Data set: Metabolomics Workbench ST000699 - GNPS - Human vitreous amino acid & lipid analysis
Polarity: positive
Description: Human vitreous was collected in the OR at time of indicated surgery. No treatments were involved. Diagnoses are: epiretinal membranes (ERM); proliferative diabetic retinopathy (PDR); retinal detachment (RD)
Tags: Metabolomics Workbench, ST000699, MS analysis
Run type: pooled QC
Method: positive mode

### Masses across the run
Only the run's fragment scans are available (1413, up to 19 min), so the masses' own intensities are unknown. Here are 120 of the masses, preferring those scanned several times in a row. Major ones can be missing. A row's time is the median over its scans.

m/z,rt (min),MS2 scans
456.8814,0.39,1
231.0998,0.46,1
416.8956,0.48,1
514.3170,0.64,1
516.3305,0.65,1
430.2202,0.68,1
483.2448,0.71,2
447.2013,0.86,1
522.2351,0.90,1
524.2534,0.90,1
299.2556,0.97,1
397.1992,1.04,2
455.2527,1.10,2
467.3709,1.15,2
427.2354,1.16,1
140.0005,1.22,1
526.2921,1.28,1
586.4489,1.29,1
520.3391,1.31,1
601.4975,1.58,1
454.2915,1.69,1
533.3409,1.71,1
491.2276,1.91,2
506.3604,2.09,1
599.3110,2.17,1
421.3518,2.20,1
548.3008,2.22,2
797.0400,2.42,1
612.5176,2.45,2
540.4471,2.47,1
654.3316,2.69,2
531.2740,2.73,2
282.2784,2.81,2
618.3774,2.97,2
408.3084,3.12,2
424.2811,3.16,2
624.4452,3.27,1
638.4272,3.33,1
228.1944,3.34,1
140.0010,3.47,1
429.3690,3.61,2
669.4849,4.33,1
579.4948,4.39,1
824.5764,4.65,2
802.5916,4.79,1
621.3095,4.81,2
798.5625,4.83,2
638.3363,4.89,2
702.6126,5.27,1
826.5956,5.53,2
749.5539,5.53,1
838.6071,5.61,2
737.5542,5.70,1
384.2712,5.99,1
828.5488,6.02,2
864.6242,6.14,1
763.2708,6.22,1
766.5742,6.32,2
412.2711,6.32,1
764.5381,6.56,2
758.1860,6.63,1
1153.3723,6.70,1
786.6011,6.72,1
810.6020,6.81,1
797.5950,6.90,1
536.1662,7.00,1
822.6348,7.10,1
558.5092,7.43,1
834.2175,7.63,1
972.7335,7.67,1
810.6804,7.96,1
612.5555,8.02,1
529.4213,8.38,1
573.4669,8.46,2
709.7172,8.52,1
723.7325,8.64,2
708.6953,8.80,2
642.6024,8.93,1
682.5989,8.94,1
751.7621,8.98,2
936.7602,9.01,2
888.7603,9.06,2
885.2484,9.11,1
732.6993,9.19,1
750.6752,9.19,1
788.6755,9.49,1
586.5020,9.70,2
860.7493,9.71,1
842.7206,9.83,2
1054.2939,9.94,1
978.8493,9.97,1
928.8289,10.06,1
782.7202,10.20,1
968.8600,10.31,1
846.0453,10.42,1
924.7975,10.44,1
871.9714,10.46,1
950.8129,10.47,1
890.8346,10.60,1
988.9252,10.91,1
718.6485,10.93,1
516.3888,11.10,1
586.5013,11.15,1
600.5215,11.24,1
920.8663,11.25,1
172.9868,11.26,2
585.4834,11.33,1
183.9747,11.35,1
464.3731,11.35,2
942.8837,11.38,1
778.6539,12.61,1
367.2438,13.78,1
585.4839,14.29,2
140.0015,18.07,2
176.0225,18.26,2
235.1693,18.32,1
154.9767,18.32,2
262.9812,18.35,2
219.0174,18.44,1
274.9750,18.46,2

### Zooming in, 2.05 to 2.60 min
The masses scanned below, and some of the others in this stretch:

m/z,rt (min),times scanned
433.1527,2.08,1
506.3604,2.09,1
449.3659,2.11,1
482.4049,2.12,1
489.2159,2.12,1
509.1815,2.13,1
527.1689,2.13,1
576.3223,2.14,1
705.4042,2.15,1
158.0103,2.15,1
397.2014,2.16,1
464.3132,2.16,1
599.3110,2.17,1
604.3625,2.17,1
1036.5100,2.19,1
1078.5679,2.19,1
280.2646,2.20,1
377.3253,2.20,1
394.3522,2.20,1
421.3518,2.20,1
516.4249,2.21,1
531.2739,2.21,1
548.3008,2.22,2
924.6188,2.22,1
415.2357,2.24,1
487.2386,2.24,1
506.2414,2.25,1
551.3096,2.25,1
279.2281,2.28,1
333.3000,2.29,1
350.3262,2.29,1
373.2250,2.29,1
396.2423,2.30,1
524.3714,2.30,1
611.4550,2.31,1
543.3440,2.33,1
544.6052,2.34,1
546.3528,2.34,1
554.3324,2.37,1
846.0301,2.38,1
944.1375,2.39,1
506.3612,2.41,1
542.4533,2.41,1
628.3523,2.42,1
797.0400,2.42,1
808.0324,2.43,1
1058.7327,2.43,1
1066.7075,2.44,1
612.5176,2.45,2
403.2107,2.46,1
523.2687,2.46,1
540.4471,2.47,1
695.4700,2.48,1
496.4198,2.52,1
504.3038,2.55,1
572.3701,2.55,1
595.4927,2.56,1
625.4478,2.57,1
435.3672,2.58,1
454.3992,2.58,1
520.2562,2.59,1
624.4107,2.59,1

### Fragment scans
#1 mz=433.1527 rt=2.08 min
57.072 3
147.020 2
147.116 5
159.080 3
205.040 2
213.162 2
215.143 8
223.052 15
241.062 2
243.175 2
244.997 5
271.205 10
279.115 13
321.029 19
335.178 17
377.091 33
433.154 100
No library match. Formula candidates: C21H26N2O6P+, score 0.14; C24H27NaO4P+, score 0.10. Neutral losses: C4H8 to 377.091, H3PO4 to 335.178.

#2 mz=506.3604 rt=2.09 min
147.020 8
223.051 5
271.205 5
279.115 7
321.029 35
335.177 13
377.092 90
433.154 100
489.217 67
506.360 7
Tentative composition C26H53NO6P+. Much of the strong signal is not assigned to this ion.

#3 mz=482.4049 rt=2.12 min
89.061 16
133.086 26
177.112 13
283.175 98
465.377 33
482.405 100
C25H56NO7+; most likely C25H52O7 as [M+NH4]+. No structure assigned. Class: Organooxygen compounds.
Structure candidates for C25H52O7 [M+NH4]+, most likely first: CCCCCCCCCCCCCOCCOCCOCCOCCOCCOCCO, p=0.22; CCCCCCCCCCCC(C)OCCOCCOCCOCCOCCOCCO (in silico), p=0.10; none of these, p=0.68
Fragment ions: 482.405 precursor; 465.377 C25H53O7+ (NH3 lost); 283.175 C12H27O7+

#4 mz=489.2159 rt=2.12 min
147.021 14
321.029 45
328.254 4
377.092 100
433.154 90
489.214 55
Tentative composition C23H39O7P2+. Another ion of the same compound would help confirm this.
Fragment ions: 489.214 precursor; 433.154 C19H31O7P2+ (C4H8 lost); 377.092 C15H23O7P2+; 321.029 C11H15O7P2+; 147.021 C5H8O3P+

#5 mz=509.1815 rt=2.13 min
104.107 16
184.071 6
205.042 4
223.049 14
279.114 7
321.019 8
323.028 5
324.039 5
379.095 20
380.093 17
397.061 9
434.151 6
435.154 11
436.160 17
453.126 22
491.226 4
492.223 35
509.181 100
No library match. No formula scored well. Neutral losses: C2H5NO2 to 434.151. Low-mass fragments fit 104.107 C5H14NO+. Often a marker: 104.107 (choline); isomers are possible.

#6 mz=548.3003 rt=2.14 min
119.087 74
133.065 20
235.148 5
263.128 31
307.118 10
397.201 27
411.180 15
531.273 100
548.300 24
C33H42NO6+; most likely C33H38O6 as [M+NH4]+. No structure assigned.
Fragment ions: 548.300 precursor; 531.273 C33H39O6+ (NH3 lost); 411.180 C24H27O6+; 397.201 C24H29O5+; 307.118 C16H19O6+; 263.128 C15H19O4+; 235.148 C18H19+; 133.065 C9H9O+; 119.087 C9H11+

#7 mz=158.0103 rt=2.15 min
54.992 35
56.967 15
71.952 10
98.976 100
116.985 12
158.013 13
Reads as inorganic or metal-containing ion.

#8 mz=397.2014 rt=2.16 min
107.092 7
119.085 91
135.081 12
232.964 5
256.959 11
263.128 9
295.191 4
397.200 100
Tentative composition C24H29O5+.
Structure candidates for C24H30O6 [M+H-H2O]+, most likely first: Dimethyldibenzylidene sorbitol, Cc1ccc(C2OC3COC(c4ccc(C)c(C)c4)OC3C(C(O)CO)O2)cc1C, p=0.18; Cc1cc(C)cc(C2OC3COC(c4cc(C)cc(C)c4)OC3C(C(O)CO)O2)c1, p=0.03; none of these, p=0.79
Fragment ions: 397.200 precursor; 263.128 C15H19O4+; 135.081 C9H11O+; 119.085 C9H11+

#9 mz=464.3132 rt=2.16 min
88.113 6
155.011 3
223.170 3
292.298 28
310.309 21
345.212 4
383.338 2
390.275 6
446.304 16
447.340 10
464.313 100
Composition C23H47NO6P+; not identified further. Class: Glycerophospholipids.
Fragment ions: 464.313 precursor; 446.304 C23H45NO5P+ (H2O lost); 390.275 C20H41NO4P+ (C3H6O2 lost); 310.309 C20H40NO+; 223.170 C14H23O2+; 155.011 C3H8O5P+; 88.113 C5H14N+

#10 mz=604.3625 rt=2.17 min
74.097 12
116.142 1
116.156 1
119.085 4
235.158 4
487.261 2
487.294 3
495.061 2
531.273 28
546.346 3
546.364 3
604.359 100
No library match. No formula scored well. Low-mass fragments fit 119.085 C9H11+, 116.142 C7H18N+, 74.097 C4H12N+.

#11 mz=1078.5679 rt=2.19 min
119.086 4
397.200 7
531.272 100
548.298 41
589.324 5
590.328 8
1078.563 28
Appears at about the same time as scan 6, and the two masses fit one molecule, C33H38O6, as [M+NH4]+ there and [2M+NH4]+ here. That would make the ion C66H80NO12+.

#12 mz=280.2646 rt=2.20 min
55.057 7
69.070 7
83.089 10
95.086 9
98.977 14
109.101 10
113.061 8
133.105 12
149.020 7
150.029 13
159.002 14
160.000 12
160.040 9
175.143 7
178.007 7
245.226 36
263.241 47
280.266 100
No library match. No formula scored well. Low-mass fragments fit 109.101 C8H13+, 95.086 C7H11+, 69.070 C5H9+.

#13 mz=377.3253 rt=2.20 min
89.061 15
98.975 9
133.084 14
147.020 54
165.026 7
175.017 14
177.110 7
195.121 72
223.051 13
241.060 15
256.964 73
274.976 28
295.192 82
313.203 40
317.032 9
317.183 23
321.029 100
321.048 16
Tentative composition C21H45O5+.

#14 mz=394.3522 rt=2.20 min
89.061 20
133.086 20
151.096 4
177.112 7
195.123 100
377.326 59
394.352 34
C21H48NO5+; most likely C21H44O5 as [M+NH4]+. No structure assigned. Class: Organooxygen compounds.
Structure candidates for C21H44O5 [M+NH4]+, most likely first: 2-[2-[2-(2-tridecoxyethoxy)ethoxy]ethoxy]ethanol, CCCCCCCCCCCCCOCCOCCOCCOCCO, p=0.26; 2-[2-[2-[2-(11-methyldodecoxy)ethoxy]ethoxy]ethoxy]ethanol, CC(C)CCCCCCCCCCOCCOCCOCCOCCO, p=0.03; none of these, p=0.71
Fragment ions: 394.352 precursor; 377.326 C21H45O5+ (NH3 lost); 195.123 C8H19O5+; 151.096 C6H15O4+

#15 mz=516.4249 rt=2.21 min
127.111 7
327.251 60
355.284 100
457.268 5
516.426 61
C29H58NO6+; most likely C29H54O6 as [M+NH4]+. No structure assigned. Class: Glycerolipids.
Fragment ions: 516.426 precursor; 355.284 C21H39O4+; 327.251 C19H35O4+; 127.111 C8H15O+

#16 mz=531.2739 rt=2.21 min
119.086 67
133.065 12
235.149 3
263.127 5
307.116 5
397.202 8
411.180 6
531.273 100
Appears at about the same time as scan 6, and the two masses fit one molecule, C33H38O6, as [M+NH4]+ there and [M+H]+ here. So this ion is probably C33H39O6+.
Fragment ions: 531.273 precursor; 411.180 C24H27O6+; 397.202 C24H29O5+; 307.116 C16H19O6+; 263.127 C15H19O4+; 235.149 C18H19+; 133.065 C9H9O+; 119.086 C9H11+

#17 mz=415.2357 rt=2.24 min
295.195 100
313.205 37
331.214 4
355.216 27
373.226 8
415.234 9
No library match. Formula candidates: C19H35N4O4S+, score 0.08. Neutral losses: C2H4O2 to 355.216.

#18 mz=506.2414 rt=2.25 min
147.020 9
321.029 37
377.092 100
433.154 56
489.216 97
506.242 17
C23H42NO7P2+; most likely C23H38O7P2 as [M+NH4]+. No structure assigned.
Structure candidates for C23H38O7P2 [M+NH4]+, most likely first: CC(C)(C)c1cc(C(C)(C)C)c(OP2OCC3(CO2)COP(=O)(O)OC3)c(C(C)(C)C)c1 (in silico), p=0.18; none of these, p=0.82
Fragment ions: 506.242 precursor; 489.216 C23H39O7P2+ (NH3 lost); 433.154 C19H31O7P2+ (C4H11N lost); 377.092 C15H23O7P2+; 321.029 C11H15O7P2+; 147.020 C5H8O3P+

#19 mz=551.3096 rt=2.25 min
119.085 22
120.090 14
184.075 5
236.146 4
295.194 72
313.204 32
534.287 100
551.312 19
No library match. Formula candidates: C24H47N4O8S+, score 0.12. Neutral losses: NH3 to 534.287. Low-mass fragments fit 119.085 C9H11+.

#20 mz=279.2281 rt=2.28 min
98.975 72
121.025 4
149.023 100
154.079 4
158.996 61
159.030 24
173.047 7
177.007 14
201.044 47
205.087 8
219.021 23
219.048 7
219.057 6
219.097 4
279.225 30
Tentative composition C16H32NaO2+. Another ion of the same compound would help confirm this. Much of the strong signal is not assigned to this ion.

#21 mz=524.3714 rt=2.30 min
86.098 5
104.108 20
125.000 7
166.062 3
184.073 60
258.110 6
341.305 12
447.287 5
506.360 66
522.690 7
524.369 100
[M+H]+ of LPC 18:0, C26H54NO7P (rule-based lipid annotation). Branching and the place of the chain on the backbone are not determined.
Fragment ions: 524.369 precursor; 506.360 C26H53NO6P+ (H2O lost); 447.287 C23H44O6P+; 341.305 C21H41O3+; 258.110 C8H21NO6P+; 184.073 C5H15NO4P+; 166.062 C5H13NO3P+; 125.000 C2H6O4P+; 104.108 C5H14NO+; 86.098 C5H12N+

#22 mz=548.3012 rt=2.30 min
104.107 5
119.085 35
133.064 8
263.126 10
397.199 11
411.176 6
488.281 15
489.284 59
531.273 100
C33H42NO6+; most likely C33H38O6 as [M+NH4]+. No structure assigned. A better scan would help confirm this.
Fragment ions: 531.273 C33H39O6+ (NH3 lost); 488.281 C31H38NO4+ (C2H4O2 lost); 397.199 C24H29O5+; 263.126 C15H19O4+; 133.064 C9H9O+; 119.085 C9H11+

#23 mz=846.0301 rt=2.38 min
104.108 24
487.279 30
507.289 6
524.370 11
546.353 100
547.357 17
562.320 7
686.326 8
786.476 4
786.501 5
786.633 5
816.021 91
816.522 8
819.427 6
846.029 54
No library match. No formula scored well. Neutral losses: CH2O to 816.021. Low-mass fragments fit 104.108 C5H14NO+. Often a marker: 104.108 (choline); isomers are possible.

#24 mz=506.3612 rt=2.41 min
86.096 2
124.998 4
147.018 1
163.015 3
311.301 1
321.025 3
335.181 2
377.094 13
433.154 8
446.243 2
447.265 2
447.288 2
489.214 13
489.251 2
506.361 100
Tentative composition C26H53NO6P+.

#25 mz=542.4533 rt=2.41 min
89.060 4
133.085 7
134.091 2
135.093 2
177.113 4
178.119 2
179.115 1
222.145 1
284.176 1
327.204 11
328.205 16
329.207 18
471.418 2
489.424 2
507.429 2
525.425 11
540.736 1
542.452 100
Tentative composition C28H62NO8+. What was isolated is the M+2 isotope of that ion.

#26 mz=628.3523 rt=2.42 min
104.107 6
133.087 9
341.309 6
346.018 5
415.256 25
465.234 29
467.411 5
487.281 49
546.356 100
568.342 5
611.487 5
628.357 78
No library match. No formula scored well. Low-mass fragments fit 133.087 C6H13O3+, 104.107 C5H14NO+.

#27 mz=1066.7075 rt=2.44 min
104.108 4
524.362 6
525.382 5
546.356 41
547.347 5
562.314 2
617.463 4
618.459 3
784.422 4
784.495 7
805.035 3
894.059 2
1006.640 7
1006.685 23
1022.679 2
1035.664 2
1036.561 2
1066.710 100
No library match. No formula scored well. Neutral losses: C2H4O2 to 1006.685. Low-mass fragments fit 104.108 C5H14NO+.

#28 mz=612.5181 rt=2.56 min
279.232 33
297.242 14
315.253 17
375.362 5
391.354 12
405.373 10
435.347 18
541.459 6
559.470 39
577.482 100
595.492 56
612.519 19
C36H70NO6+; most likely C36H66O6 as [M+NH4]+. No structure assigned.
Fragment ions: 612.519 precursor; 595.492 C36H67O6+ (NH3 lost); 577.482 C36H65O5+ (H2O + NH3 lost); 559.470 C36H63O4+ (2 H2O + NH3 lost); 541.459 C36H61O3+; 405.373 C27H49O2+; 375.362 C26H47O+; 315.253 C18H35O4+; 297.242 C18H33O3+; 279.232 C18H31O2+

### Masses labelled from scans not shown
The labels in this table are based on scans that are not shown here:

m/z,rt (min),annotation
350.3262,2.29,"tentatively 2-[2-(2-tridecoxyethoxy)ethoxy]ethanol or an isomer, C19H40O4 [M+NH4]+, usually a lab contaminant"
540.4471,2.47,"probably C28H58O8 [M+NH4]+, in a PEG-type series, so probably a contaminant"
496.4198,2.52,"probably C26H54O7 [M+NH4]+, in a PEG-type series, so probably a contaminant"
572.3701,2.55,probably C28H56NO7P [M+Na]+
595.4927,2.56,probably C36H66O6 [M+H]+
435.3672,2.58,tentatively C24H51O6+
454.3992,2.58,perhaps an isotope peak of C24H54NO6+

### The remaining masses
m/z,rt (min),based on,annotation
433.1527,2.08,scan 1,no label
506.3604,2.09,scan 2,tentatively C26H53NO6P+ (the spectrum may be mixed)
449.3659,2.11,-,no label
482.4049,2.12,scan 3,probably C25H52O7 [M+NH4]+
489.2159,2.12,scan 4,tentatively C23H39O7P2+
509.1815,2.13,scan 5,no label
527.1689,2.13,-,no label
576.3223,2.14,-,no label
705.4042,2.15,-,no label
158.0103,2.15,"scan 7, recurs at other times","probably an inorganic or metal-containing ion (perhaps background, or a peak's tail)"
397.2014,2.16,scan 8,tentatively C24H29O5+
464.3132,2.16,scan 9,C23H47NO6P+
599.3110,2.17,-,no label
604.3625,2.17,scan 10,no label
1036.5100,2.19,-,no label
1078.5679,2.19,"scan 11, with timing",probably [2M+NH4]+ of the molecule that gives 548.3008 (C33H38O6)
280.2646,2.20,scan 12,no label
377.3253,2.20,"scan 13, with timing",probably [M+H]+ of the molecule that gives 394.3522 (C21H44O5)
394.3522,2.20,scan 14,probably C21H44O5 [M+NH4]+
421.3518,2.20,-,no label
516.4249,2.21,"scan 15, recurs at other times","probably C29H54O6 [M+NH4]+ (perhaps background, or a peak's tail)"
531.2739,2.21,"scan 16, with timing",probably [M+H]+ of the molecule that gives 548.3008 (C33H38O6)
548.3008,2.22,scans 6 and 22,probably C33H38O6 [M+NH4]+
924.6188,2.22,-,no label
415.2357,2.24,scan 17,no label
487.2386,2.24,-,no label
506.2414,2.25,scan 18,probably C23H38O7P2 [M+NH4]+
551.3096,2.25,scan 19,no label
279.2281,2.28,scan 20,tentatively C16H32NaO2+ (the spectrum may be mixed)
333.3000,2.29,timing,"probably [M+H]+ of the molecule that gives 350.3262 (tentatively 2-[2-(2-tridecoxyethoxy)ethoxy]ethanol or an isomer), usually a lab contaminant"
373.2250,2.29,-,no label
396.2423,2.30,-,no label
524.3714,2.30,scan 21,"LPC 18:0, C26H54NO7P [M+H]+"
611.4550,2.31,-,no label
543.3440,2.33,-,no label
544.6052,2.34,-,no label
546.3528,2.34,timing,probably [M+Na]+ of the molecule that gives 524.3714 (LPC 18:0)
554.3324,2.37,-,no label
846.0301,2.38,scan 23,no label
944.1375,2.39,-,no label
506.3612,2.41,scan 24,tentatively C26H53NO6P+
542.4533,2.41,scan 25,perhaps an isotope peak of C28H62NO8+
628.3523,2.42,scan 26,no label
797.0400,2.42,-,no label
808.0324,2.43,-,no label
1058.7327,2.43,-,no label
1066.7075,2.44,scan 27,no label
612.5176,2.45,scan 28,probably C36H66O6 [M+NH4]+
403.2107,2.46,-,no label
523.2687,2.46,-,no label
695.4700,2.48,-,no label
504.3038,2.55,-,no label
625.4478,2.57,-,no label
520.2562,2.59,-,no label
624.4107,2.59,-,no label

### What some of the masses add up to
- At 2.20 min, 2 masses probably come from one molecule, C21H44O5: 394.3522 [M+NH4]+ and 377.3253 [M+H]+.
- At 2.22 min, 3 masses probably come from one molecule, C33H38O6: 548.3008 [M+NH4]+, 531.2739 [M+H]+ and 1078.5679 [2M+NH4]+.
- At 2.29 min, 2 masses probably come from one molecule, tentatively 2-[2-(2-tridecoxyethoxy)ethoxy]ethanol or an isomer (C19H40O4), usually a lab contaminant: 350.3262 [M+NH4]+ and 333.3000 [M+H]+.
- At 2.30 min, 2 masses probably come from one molecule, LPC 18:0 (C26H54NO7P): 524.3714 [M+H]+ and 546.3528 [M+Na]+.